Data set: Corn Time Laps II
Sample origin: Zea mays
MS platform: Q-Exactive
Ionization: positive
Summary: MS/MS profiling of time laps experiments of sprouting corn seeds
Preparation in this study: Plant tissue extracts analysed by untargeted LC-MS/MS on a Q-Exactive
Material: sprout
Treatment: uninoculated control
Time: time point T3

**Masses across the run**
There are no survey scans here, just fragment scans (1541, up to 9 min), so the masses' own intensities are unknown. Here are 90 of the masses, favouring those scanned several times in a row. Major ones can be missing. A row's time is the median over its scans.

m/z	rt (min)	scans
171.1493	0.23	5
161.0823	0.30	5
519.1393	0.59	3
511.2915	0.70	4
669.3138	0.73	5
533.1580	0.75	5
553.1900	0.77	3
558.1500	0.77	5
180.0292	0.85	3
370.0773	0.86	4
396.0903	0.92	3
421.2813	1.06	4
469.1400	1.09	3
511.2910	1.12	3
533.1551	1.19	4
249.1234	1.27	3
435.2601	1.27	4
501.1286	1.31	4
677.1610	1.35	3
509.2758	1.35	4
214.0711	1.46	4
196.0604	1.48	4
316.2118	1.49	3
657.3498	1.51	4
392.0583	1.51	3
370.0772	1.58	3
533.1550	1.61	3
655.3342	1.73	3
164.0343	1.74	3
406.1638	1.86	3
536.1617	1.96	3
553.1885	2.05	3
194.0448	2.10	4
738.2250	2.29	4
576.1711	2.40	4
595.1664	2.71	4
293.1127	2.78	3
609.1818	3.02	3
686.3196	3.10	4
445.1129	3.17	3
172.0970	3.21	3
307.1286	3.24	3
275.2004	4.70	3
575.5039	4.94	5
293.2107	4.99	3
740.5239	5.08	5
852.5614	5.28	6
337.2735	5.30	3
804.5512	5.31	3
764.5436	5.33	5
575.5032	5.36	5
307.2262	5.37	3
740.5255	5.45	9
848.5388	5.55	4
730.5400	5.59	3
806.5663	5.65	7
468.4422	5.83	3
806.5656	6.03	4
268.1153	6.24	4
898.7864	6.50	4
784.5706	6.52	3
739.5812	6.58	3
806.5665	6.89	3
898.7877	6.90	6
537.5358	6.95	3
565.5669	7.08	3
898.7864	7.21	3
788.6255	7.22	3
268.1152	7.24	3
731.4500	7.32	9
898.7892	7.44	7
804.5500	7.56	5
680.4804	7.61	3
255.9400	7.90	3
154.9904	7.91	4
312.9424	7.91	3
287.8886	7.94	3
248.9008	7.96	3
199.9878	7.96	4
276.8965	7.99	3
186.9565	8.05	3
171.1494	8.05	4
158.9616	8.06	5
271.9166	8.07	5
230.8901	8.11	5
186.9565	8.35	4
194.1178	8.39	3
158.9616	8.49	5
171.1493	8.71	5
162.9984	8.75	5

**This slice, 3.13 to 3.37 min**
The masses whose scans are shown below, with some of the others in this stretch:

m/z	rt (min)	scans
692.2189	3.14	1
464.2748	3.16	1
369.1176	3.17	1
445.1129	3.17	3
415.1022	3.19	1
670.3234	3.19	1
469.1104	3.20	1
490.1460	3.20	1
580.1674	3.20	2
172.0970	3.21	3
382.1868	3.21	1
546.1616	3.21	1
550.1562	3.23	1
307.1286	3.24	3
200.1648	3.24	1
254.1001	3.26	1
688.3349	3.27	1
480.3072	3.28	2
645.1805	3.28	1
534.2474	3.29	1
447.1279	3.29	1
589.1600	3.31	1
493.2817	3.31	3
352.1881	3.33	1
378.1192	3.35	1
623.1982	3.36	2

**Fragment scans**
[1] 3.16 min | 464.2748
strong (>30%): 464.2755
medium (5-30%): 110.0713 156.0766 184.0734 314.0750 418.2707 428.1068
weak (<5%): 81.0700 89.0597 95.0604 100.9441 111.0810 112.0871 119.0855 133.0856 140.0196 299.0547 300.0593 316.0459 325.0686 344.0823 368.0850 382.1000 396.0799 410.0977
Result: C24H38N3O6+; most likely C24H37N3O6 as [M+H]+. No structure assigned.
Assigned peaks: 464.2755 precursor | 418.2707 C23H36N3O4+ (CH2O2 lost) | 156.0766 C6H10N3O2+ | 119.0855 C9H11+ | 112.0871 C5H10N3+ | 111.0810 C7H11O+ | 110.0713 C5H8N3+ | 95.0604 C5H7N2+ | 81.0700 C6H9+

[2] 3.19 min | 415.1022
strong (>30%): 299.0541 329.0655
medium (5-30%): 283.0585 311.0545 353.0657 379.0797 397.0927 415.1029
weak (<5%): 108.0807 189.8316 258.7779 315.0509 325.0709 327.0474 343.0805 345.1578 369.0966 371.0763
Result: C21H19O9+; most likely C21H18O9 as [M+H]+. No structure assigned. Likely class: Flavonoids.
Assigned peaks: 415.1029 precursor | 397.0927 C21H17O8+ (H2O lost) | 379.0797 C21H15O7+ (2 H2O lost) | 369.0966 C20H17O7+ (CH2O2 lost) | 353.0657 C19H13O7+ (C2H6O2 lost) | 329.0655 C17H13O7+ (C4H6O2 lost) | 311.0545 C17H11O6+ (C4H8O3 lost) | 299.0541 C16H11O6+ (C5H8O3 lost)

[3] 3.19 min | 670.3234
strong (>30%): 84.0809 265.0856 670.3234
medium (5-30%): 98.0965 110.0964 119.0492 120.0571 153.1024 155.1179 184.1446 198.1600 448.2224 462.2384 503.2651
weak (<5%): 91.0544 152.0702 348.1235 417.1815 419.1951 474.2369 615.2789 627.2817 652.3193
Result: Low-mass fragments fit 153.1024 C8H13N2O+, 110.0964 C7H12N+, 98.0965 C6H12N+, 84.0809 C5H10N+. Often a marker: 84.0809 (lysine or pipecolate immonium); isomers are possible. No confident formula. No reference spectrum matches.

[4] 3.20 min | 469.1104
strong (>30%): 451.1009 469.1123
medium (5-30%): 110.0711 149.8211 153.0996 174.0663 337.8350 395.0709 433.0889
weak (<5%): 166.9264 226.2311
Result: [M+Na]+ of C22H22O10; a weak lead is COc1cc(-c2cc(=O)c3c(O)c(C4OC(C)C(O)C(O)C4O)c(O)cc3o2)ccc1O or something close to it. Likely class: Flavonoids. Another ion of the same compound would help confirm this.
Assigned peaks: 469.1123 precursor | 451.1009 C22H20NaO9+ (H2O lost)

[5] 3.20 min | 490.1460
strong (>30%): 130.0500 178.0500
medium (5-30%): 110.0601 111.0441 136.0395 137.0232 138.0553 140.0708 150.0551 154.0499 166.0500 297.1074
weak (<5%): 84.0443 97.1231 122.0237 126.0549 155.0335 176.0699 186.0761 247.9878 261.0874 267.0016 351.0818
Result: Low-mass fragments fit 140.0708 C7H10NO2+, 138.0553 C7H8NO2+, 130.0500 C5H8NO3+, 111.0441 C6H7O2+, 110.0601 C6H8NO+. Candidate ion formulas, none certain: C22H24N3O10+, score 0.21. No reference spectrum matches.

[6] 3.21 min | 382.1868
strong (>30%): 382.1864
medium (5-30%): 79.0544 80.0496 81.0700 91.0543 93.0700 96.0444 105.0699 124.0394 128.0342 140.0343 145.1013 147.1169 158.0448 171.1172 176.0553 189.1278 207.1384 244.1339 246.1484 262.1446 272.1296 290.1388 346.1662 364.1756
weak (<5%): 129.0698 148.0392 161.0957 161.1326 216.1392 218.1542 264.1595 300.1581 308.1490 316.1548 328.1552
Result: Tentative composition C19H28NO7+.
Assigned peaks: 382.1864 precursor | 364.1756 C19H26NO6+ (H2O lost) | 346.1662 C19H24NO5+ (2 H2O lost) | 328.1552 C19H22NO4+ (3 H2O lost) | 316.1548 C18H22NO4+ | 308.1490 C16H22NO5+ (C3H6O2 lost) | 300.1581 C18H22NO3+ | 290.1388 C16H20NO4+ (C3H8O3 lost) | 272.1296 C16H18NO3+ | 264.1595 C15H22NO3+ (C4H6O4 lost) | 262.1446 C15H20NO3+ (C4H8O4 lost) | 246.1484 C15H20NO2+ (C4H8O5 lost) | 244.1339 C15H18NO2+ (C4H10O5 lost) | 218.1542 C14H20NO+ (C5H8O6 lost) | 216.1392 C14H18NO+ (C5H10O6 lost) | 207.1384 C13H19O2+ (C6H9NO5 lost) | 189.1278 C13H17O+ (C6H11NO6 lost) | 176.0553 C6H10NO5+ | 171.1172 C13H15+ | 161.1326 C12H17+ | 161.0957 C11H13O+ | 158.0448 C6H8NO4+ | 148.0392 C8H6NO2+ | 147.1169 C11H15+ | 145.1013 C11H13+ | 140.0343 C6H6NO3+ | 129.0698 C10H9+ | 128.0342 C5H6NO3+ | 124.0394 C6H6NO2+ | 105.0699 C8H9+ | 96.0444 C5H6NO+ | 93.0700 C7H9+ | 91.0543 C7H7+ | 81.0700 C6H9+ | 80.0496 C5H6N+ | 79.0544 C6H7+

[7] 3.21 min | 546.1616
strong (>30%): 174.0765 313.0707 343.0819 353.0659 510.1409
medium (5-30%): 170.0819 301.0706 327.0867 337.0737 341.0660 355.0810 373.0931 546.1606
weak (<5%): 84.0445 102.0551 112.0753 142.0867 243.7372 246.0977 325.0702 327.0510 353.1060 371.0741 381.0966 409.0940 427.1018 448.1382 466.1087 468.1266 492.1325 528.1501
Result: Tentative composition C26H28NO12+.
Assigned peaks: 546.1606 precursor | 528.1501 C26H26NO11+ (H2O lost) | 510.1409 C26H24NO10+ (2 H2O lost) | 448.1382 C25H22NO7+ | 381.0966 C21H17O7+ (C5H11NO5 lost) | 373.0931 C19H17O8+ (C7H11NO4 lost) | 355.0810 C19H15O7+ (C7H13NO5 lost) | 353.0659 C19H13O7+ (C7H15NO5 lost) | 343.0819 C18H15O7+ | 341.0660 C18H13O7+ | 327.0867 C18H15O6+ | 327.0510 C17H11O7+ | 313.0707 C17H13O6+ | 301.0706 C16H13O6+ | 246.0977 C10H16NO6+ | 174.0765 C7H12NO4+ | 170.0819 C8H12NO3+

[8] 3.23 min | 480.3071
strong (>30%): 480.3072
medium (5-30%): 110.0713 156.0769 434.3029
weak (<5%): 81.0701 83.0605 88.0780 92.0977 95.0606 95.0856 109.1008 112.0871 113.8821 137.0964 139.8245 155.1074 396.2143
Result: Mass differences fit CH2O2 to 434.3029. Candidate ion formulas, none certain: C25H42N3O6+, score 0.60. If right, neutral C25H41N3O6, [M+H]+. Under C25H42N3O6+: assigned product ions: 434.3029 C24H40N3O4+, 396.2143 C19H30N3O6+, 156.0769 C6H10N3O2+, 137.0964 C9H13O+, 112.0871 C5H10N3+, 110.0713 C5H8N3+, 109.1008 C8H13+, 95.0856 C7H11+, 95.0606 C5H7N2+, 83.0605 C4H7N2+, 81.0701 C6H9+. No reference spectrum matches.

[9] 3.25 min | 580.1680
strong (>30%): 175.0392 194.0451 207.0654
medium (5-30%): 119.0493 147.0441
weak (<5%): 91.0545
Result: Tentative composition C26H30NO14+. Likely class: Cinnamic acids and derivatives.
Assigned peaks: 207.0654 C11H11O4+ | 194.0451 C9H8NO4+ | 175.0392 C10H7O3+ | 147.0441 C9H7O2+ | 119.0493 C8H7O+

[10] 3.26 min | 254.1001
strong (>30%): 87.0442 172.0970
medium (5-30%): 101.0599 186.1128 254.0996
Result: Tentatively 2-[acetyl(2-acetyloxyethyl)amino]ethyl acetate, CC(=O)OCCN(CCOC(C)=O)C(C)=O (C10H17NO5, [M+Na]+). Likely class: Carboxylic acids and derivatives.
Assigned peaks: 254.0996 precursor | 186.1128 C9H16NO3+ (CHNaO2 lost) | 172.0970 C8H14NO3+ (C2H3NaO2 lost) | 101.0599 C5H9O2+ (C5H8NNaO3 lost) | 87.0442 C4H7O2+ (C6H10NNaO3 lost)
Candidates for C10H17NO5 [M+Na]+, with the chance of each: 2-[acetyl(2-acetyloxyethyl)amino]ethyl acetate, CC(=O)OCCN(CCOC(C)=O)C(C)=O 0.65 | other 0.35

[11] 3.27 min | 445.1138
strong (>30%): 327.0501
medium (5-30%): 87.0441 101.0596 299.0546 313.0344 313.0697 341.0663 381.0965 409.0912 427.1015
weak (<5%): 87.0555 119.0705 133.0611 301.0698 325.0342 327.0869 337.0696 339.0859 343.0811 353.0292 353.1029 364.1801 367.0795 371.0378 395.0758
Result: C22H21O10+; most likely C22H20O10 as [M+H]+. No structure assigned.
Assigned peaks: 427.1015 C22H19O9+ (H2O lost) | 409.0912 C22H17O8+ (2 H2O lost) | 381.0965 C21H17O7+ (CH2O2 + H2O lost) | 343.0811 C18H15O7+ (C4H6O3 lost) | 341.0663 C18H13O7+ (C4H8O3 lost) | 327.0869 C18H15O6+ (C4H6O4 lost) | 327.0501 C17H11O7+ (C5H10O3 lost) | 313.0697 C17H13O6+ (C5H8O4 lost) | 313.0344 C16H9O7+ (C6H12O3 lost) | 299.0546 C16H11O6+ (C6H10O4 lost) | 101.0596 C5H9O2+ | 87.0441 C4H7O2+

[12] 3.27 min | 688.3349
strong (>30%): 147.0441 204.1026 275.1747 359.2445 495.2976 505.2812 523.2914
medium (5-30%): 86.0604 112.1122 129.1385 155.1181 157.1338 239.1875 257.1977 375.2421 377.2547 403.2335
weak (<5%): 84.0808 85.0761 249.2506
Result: Tentative composition C37H46N5O8+.
Assigned peaks: 523.2914 C29H39N4O5+ (C8H7NO3 lost) | 275.1747 C16H23N2O2+ | 257.1977 C12H25N4O2+ | 239.1875 C12H23N4O+ | 204.1026 C12H14NO2+ | 157.1338 C8H17N2O+ | 155.1181 C8H15N2O+ | 147.0441 C9H7O2+ | 129.1385 C7H17N2+ | 112.1122 C7H14N+ | 86.0604 C4H8NO+

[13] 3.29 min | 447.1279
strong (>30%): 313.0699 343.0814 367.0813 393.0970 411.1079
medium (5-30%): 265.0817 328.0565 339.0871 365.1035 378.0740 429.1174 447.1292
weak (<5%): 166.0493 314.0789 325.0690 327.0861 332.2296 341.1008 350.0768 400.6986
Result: [M+H]+ of C22H22O10; a weak lead is COc1cc(-c2cc(=O)c3c(O)c(C4OC(C)C(O)C(O)C4O)c(O)cc3o2)ccc1O or something close to it. Likely class: Flavonoids.
Assigned peaks: 447.1292 precursor | 429.1174 C22H21O9+ (H2O lost) | 411.1079 C22H19O8+ (2 H2O lost) | 393.0970 C22H17O7+ (3 H2O lost) | 378.0740 C21H14O7+• | 367.0813 C20H15O7+ | 365.1035 C21H17O6+ | 343.0814 C18H15O7+ (C4H8O3 lost) | 339.0871 C19H15O6+ (C3H8O4 lost) | 327.0861 C18H15O6+ (C4H8O4 lost) | 313.0699 C17H13O6+ (C5H10O4 lost)

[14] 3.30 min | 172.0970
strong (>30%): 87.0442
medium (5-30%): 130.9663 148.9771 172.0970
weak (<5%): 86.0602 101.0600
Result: Tentative composition C8H14NO3+. Possibly formed in the source.
Assigned peaks: 172.0970 precursor | 87.0442 C4H7O2+ (C4H7NO lost)

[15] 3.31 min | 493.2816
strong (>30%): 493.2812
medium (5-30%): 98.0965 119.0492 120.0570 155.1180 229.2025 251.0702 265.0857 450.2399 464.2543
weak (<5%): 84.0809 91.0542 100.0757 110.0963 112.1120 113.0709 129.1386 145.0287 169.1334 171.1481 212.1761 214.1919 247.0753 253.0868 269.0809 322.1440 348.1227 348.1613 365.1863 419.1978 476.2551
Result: [M+H]+ of C28H36N4O4; a weak lead is O=C1C2c3cc(ccc3OC2c2ccc(O)cc2)C2CC(O)=NCCCN1CCCCNCCCN2 or something close to it. Likely class: 2-arylbenzofuran flavonoids.
Assigned peaks: 493.2812 precursor | 476.2551 C28H34N3O4+ (NH3 lost) | 464.2543 C27H34N3O4+ (CH3N lost) | 450.2399 C26H32N3O4+ (C2H5N lost) | 419.1978 C25H27N2O4+ (C3H10N2 lost) | 365.1863 C22H25N2O3+ (C6H12N2O lost) | 348.1613 C22H22NO3+ (C6H15N3O lost) | 348.1227 C21H18NO4+ (C7H19N3 lost) | 322.1440 C20H20NO3+ (C8H17N3O lost) | 269.0809 C16H13O4+ | 265.0857 C17H13O3+ | 253.0868 C16H13O3+ | 251.0702 C16H11O3+ | 247.0753 C17H11O2+ | 229.2025 C11H25N4O+ | 214.1919 C11H24N3O+ | 212.1761 C11H22N3O+ | 169.1334 C9H17N2O+ | 155.1180 C8H15N2O+ | 129.1386 C7H17N2+ | 120.0570 C8H8O+• | 119.0492 C8H7O+ | 113.0709 C5H9N2O+ | 112.1120 C7H14N+ | 100.0757 C5H10NO+ | 98.0965 C6H12N+ | 91.0542 C7H7+ | 84.0809 C5H10N+
Candidates for C28H36N4O4 [M+H]+, with the chance of each: O=C1C2c3cc(ccc3OC2c2ccc(O)cc2)C2CC(O)=NCCCN1CCCCNCCCN2 0.35 | O=C1CC2NCCCNCCCCN(CCCN1)C(=O)C=Cc1ccc(O)c(c1)Oc1ccc2cc1 0.12 | O=C1CC2NCCCNCCCCN(CCCN1)C(=O)C1c3c(cccc32)OC1c1ccc(O)cc1 0.11 | O=C1CC2NCCCCNCCCN(CCCN1)C(=O)C1c3cc2ccc3OC1c1ccc(O)cc1 0.06 | other 0.36

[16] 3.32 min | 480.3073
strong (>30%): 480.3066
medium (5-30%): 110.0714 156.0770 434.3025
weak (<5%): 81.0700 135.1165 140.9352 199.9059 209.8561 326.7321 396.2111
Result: Mass differences fit CH2O2 to 434.3025. Candidate ion formulas, none certain: C25H42N3O6+, score 0.60. If right, neutral C25H41N3O6, [M+H]+. Under C25H42N3O6+: fragment formulas: 434.3025 C24H40N3O4+, 396.2111 C19H30N3O6+, 156.0770 C6H10N3O2+, 135.1165 C10H15+, 110.0714 C5H8N3+, 81.0700 C6H9+. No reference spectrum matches.

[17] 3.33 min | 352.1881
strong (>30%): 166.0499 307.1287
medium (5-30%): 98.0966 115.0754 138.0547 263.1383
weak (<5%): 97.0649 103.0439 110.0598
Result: Tentative composition C20H27NNaO3+. Another ion of the same compound would help confirm this.

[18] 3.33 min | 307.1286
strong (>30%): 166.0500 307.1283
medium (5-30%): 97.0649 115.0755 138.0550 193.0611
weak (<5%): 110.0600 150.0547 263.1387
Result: Tentative composition C15H19N2O5+. Another ion of the same compound would help confirm this.
Assigned peaks: 307.1283 precursor | 263.1387 C14H19N2O3+ (CO2 lost) | 193.0611 C9H9N2O3+ (C6H10O2 lost) | 166.0500 C8H8NO3+ (C7H11NO2 lost) | 138.0550 C7H8NO2+ (C8H11NO3 lost) | 115.0755 C6H11O2+ (C9H8N2O3 lost) | 110.0600 C6H8NO+ (C9H11NO4 lost) | 97.0649 C6H9O+

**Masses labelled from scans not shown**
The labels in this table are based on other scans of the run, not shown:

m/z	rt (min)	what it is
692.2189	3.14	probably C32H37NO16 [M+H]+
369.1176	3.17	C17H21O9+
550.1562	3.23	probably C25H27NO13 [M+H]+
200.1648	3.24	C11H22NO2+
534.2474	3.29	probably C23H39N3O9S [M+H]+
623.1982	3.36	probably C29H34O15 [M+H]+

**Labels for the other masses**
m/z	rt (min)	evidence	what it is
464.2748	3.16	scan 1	probably C24H37N3O6 [M+H]+
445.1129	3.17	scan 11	probably C22H20O10 [M+H]+
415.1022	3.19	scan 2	probably C21H18O9 [M+H]+
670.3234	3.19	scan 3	unassigned
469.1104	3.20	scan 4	tentatively COc1cc(-c2cc(=O)c3c(O)c(C4OC(C)C(O)C(O)C4O)c(O)cc3o2)ccc1O or an isomer, C22H22O10 [M+Na]+
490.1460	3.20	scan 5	unassigned
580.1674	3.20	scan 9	tentatively C26H30NO14+
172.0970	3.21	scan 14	tentatively C8H14NO3+
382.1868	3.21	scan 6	tentatively C19H28NO7+
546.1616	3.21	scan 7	tentatively C26H28NO12+
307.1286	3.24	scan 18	tentatively C15H19N2O5+
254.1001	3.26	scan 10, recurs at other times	tentatively 2-[acetyl(2-acetyloxyethyl)amino]ethyl acetate, C10H17NO5 [M+Na]+, usually a lab contaminant (perhaps background, or a peak's tail)
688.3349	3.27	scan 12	tentatively C37H46N5O8+
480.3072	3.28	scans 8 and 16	unassigned
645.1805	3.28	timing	probably [M+Na]+ of the molecule that gives 623.1982 (C29H34O15)
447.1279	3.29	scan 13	tentatively COc1cc(-c2cc(=O)c3c(O)c(C4OC(C)C(O)C(O)C4O)c(O)cc3o2)ccc1O or an isomer, C22H22O10 [M+H]+
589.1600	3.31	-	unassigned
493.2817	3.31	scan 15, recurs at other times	tentatively O=C1C2c3cc(ccc3OC2c2ccc(O)cc2)C2CC(O)=NCCCN1CCCCNCCCN2 or an isomer, C28H36N4O4 [M+H]+ (perhaps background, or a peak's tail)
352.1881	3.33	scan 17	tentatively C20H27NNaO3+
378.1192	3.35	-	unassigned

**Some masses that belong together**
- At 3.36 min, 2 masses probably come from one molecule, C29H34O15: 623.1982 [M+H]+ and 645.1805 [M+Na]+.